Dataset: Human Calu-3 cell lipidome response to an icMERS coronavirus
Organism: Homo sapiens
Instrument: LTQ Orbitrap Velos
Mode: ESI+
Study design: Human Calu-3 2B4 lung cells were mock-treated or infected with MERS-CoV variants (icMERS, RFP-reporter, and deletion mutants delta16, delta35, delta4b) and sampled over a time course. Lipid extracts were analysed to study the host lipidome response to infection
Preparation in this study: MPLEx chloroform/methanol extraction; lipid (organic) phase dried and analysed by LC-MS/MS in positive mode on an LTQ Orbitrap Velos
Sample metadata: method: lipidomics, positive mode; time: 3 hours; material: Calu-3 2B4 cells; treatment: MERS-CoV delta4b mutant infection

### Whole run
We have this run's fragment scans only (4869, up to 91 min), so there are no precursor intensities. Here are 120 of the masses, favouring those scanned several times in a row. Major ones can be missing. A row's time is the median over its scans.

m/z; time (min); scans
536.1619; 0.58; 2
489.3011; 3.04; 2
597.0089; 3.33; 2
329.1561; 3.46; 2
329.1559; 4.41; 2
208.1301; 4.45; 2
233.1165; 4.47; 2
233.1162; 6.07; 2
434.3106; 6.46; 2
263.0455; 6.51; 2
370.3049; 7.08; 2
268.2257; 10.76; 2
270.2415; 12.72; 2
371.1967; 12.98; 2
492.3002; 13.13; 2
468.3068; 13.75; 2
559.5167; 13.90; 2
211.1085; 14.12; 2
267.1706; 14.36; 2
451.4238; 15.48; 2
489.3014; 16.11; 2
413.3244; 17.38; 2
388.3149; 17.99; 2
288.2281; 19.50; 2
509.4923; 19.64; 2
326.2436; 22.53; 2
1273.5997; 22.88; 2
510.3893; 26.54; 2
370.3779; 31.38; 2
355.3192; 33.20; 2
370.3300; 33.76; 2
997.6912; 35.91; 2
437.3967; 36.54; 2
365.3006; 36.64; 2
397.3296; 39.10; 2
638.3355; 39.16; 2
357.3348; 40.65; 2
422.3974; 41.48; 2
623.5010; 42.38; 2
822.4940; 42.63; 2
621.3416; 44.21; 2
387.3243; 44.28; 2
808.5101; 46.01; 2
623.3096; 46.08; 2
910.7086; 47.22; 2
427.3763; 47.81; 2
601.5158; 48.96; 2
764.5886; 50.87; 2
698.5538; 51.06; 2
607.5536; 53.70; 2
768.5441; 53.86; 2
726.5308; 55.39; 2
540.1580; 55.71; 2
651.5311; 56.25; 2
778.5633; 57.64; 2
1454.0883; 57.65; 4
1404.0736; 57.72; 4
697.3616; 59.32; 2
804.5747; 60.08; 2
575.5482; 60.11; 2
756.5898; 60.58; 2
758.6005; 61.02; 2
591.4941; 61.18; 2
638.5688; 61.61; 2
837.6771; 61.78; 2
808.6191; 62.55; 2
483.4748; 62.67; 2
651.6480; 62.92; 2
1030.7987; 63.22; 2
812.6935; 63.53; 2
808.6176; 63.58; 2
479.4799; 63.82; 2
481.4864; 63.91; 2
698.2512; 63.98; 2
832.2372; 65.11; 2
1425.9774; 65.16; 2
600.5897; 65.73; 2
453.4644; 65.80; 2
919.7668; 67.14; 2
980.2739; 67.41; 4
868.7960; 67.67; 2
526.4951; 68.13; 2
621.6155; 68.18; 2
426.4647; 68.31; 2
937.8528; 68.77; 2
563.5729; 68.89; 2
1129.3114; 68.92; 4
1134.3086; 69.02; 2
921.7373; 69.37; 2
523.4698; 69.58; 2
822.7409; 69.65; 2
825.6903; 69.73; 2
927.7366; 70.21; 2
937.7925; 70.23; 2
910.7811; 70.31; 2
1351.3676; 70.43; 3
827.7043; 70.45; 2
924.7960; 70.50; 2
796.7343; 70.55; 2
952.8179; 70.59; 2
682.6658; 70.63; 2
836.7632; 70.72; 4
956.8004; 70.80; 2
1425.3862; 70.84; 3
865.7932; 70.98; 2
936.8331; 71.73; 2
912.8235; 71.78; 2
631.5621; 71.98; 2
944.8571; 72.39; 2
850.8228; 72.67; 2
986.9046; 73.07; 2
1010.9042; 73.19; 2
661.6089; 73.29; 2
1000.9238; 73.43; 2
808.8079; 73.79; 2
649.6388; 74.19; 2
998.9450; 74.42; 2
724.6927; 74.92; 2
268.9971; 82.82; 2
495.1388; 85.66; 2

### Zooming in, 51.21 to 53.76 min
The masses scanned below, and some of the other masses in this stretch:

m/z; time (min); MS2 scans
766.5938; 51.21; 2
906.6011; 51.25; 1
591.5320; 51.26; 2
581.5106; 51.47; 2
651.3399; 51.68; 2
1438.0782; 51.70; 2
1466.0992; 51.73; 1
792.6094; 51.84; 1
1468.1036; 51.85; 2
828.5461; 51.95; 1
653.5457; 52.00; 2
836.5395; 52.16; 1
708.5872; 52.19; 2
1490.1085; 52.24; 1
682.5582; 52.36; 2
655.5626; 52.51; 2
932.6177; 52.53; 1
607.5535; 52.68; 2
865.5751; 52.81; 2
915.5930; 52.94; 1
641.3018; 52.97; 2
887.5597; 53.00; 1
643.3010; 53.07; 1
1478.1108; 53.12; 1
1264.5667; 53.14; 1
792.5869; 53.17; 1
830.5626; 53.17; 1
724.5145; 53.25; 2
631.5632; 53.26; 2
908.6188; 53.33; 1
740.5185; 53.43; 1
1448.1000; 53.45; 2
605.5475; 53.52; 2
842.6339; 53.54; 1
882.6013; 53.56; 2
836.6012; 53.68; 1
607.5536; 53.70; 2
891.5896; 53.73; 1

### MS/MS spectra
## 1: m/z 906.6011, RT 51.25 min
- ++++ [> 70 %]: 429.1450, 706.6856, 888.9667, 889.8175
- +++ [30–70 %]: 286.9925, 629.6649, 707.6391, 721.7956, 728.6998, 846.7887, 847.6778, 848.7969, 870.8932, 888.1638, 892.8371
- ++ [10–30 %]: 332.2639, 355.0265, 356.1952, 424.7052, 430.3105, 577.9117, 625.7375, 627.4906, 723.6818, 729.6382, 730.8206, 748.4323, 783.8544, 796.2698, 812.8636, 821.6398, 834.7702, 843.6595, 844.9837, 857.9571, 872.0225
Ion formula probably C47H89NO13P+. This scan alone may not settle the call. Much of the strong signal is not assigned to this ion.

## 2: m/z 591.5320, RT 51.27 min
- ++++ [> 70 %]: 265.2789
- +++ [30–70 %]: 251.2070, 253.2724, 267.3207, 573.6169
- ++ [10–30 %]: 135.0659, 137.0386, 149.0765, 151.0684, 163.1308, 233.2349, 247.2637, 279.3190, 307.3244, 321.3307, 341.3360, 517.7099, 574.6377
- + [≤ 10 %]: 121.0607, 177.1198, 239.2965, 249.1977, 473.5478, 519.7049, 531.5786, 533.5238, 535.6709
Ion formula C38H71O4+; adduct and structure open. This scan alone may not settle the call.

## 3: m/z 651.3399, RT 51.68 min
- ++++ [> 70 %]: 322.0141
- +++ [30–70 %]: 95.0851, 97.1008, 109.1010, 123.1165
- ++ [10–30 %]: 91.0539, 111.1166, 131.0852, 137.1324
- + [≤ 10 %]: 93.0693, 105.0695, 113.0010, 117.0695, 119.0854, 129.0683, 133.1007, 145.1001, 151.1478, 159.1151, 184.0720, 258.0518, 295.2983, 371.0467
By mass alone: 151.1478 C11H19+, 137.1324 C10H17+, 133.1007 C10H13+, 131.0852 C10H11+, 123.1165 C9H15+, 119.0854 C9H11+, 117.0695 C9H9+, 111.1166 C8H15+, 109.1010 C8H13+, 105.0695 C8H9+, 97.1008 C7H13+, 95.0851 C7H11+, 93.0693 C7H9+, 91.0539 C7H7+. Tentative formulas, best first: C40H47N2O6+ 0.13. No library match.

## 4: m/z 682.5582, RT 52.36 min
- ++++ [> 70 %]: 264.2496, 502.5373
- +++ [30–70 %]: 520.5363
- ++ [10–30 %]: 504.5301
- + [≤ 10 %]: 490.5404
Likely inorganic or metal-containing ion.

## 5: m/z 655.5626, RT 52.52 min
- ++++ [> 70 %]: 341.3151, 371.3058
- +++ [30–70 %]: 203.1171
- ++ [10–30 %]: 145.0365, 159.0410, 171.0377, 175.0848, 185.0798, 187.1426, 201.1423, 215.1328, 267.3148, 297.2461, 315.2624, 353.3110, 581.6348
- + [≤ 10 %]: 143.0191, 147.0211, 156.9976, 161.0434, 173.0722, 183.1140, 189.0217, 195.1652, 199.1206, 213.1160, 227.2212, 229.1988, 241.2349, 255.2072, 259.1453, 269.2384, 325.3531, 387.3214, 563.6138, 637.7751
Ion formula C43H75O4+; adduct and structure open. This scan alone may not settle the call. Much of the strong signal is not assigned to this ion.

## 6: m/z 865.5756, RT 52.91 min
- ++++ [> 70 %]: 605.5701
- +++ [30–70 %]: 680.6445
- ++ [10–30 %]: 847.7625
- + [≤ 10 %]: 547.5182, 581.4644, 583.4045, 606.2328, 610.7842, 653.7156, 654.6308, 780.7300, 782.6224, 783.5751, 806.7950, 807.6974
Ion formula probably C45H86O13P+. Another ion of the same compound would help confirm this.

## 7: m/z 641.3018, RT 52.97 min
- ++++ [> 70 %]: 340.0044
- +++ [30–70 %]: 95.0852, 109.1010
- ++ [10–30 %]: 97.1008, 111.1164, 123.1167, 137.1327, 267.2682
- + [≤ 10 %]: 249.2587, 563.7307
By mass alone: 137.1327 C10H17+, 123.1167 C9H15+, 111.1164 C8H15+, 109.1010 C8H13+, 97.1008 C7H13+, 95.0852 C7H11+. Formula: undetermined. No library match.

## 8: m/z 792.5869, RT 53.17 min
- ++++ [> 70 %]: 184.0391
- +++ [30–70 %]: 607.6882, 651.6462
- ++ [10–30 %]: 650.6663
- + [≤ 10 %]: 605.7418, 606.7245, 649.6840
Tentatively the lipid PC 38:4 (C46H84NO8P, [M+H-H2O]+). This scan alone may not settle the call.
Peak formulas, by exact mass: 184.0391 C11H6NO2+

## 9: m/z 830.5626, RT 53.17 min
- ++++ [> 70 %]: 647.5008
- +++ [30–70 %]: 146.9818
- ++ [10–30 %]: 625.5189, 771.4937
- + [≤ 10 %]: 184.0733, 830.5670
Likely formula C46H82NO8P ([M+Na]+, ion C46H82NNaO8P+). Likely class: Glycerophospholipids.
Peak formulas, by exact mass: 146.9818 C2H5NaO4P+; 771.4937 C43H73NaO8P+ (loss of C3H9N); 830.5670 precursor

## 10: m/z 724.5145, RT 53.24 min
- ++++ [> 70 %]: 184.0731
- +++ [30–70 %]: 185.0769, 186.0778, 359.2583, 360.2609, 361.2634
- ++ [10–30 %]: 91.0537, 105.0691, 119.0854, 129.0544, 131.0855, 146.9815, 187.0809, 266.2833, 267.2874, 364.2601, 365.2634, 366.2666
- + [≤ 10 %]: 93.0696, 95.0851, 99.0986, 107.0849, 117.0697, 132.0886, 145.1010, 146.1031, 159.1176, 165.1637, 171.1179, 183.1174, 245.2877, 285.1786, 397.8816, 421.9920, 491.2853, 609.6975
Ion formula probably C41H73NO7P+. What was isolated is the M+2 isotope of that ion.

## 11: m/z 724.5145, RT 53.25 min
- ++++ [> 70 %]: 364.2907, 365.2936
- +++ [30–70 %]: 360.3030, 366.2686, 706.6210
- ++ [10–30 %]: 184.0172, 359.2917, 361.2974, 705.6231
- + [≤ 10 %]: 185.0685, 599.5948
Ion formula probably C41H73NO7P+. What was isolated is the M+2 isotope of that ion.

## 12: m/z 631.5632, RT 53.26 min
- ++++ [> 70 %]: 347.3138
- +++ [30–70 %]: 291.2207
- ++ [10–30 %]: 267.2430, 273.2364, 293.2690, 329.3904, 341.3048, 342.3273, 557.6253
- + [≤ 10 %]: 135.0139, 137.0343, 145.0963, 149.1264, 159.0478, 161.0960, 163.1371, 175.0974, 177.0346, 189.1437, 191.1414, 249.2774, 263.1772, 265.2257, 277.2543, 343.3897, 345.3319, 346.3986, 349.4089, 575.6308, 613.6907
Ion formula probably C41H75O4+. This scan alone may not settle the call.

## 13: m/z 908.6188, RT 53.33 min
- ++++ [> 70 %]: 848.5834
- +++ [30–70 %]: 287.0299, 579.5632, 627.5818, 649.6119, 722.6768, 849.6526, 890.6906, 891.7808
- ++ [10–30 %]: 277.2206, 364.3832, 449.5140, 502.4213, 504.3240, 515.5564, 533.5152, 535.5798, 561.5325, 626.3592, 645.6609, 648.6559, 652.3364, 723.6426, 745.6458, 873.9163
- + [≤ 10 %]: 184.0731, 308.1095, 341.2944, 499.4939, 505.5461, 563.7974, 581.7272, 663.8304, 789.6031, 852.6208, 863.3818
Ion formula probably C47H91NO13P+. This scan alone may not settle the call.

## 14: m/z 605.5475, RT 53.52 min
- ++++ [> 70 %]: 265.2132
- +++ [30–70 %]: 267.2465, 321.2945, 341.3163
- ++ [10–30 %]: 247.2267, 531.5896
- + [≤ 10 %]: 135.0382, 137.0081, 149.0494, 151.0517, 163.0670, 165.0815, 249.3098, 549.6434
Ion formula probably C39H73O4+.

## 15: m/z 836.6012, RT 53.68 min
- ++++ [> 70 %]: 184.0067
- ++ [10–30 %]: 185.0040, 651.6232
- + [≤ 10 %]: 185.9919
Ion formula probably C48H85NO8P+. What was isolated is the M+2 isotope of that ion.

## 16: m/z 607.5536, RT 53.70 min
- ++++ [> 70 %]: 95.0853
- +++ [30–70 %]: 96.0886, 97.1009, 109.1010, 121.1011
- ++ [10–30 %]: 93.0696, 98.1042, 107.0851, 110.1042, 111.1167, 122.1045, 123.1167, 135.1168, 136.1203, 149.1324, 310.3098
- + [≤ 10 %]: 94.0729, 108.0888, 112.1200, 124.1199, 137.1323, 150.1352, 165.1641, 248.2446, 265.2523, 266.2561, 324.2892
By mass alone: 149.1324 C11H17+, 137.1323 C10H17+, 135.1168 C10H15+, 123.1167 C9H15+, 121.1011 C9H13+, 111.1167 C8H15+, 109.1010 C8H13+, 107.0851 C8H11+, 97.1009 C7H13+, 95.0853 C7H11+, 93.0696 C7H9+. Tentative formulas, best first: C41H71N2O+ 0.16. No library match.

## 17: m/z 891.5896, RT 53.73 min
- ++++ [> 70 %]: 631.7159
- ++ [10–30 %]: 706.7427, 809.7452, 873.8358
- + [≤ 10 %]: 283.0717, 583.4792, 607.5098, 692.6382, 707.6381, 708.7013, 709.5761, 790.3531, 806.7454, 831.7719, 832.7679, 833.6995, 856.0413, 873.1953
Ion formula probably C47H88O13P+. Another ion of the same compound would help confirm this. Much of the strong signal is not assigned to this ion.

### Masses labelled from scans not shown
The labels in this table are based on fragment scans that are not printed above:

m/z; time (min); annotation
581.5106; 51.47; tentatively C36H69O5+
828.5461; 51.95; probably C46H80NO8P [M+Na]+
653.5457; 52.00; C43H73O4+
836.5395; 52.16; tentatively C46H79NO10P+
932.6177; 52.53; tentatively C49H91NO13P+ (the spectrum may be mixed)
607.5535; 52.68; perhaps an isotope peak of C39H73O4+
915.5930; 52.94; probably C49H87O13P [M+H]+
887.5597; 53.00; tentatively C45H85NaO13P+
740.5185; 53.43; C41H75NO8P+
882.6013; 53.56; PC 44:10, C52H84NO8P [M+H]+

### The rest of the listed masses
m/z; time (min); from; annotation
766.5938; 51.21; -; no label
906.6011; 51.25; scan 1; tentatively C47H89NO13P+ (the spectrum may be mixed)
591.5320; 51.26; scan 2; probably C38H71O4+
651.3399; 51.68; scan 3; no label
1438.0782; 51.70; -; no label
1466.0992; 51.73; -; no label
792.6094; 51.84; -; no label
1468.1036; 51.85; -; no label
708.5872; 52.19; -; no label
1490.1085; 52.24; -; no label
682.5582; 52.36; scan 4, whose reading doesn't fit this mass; no label
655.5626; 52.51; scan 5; probably C43H75O4+ (the spectrum may be mixed)
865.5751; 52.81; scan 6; tentatively C45H86O13P+
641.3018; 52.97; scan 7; no label
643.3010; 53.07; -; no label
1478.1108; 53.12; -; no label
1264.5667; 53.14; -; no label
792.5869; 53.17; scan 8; tentatively PC 38:4, C46H84NO8P [M+H-H2O]+
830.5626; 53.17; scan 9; probably C46H82NO8P [M+Na]+
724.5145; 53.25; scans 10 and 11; perhaps an isotope peak of C41H73NO7P+
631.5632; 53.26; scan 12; tentatively C41H75O4+
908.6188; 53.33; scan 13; tentatively C47H91NO13P+
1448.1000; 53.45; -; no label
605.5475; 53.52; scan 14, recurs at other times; tentatively C39H73O4+ (perhaps background, or a peak's tail)
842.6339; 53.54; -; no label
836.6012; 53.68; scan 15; perhaps an isotope peak of C48H85NO8P+
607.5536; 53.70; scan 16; no label
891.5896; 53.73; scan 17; tentatively C47H88O13P+ (the spectrum may be mixed)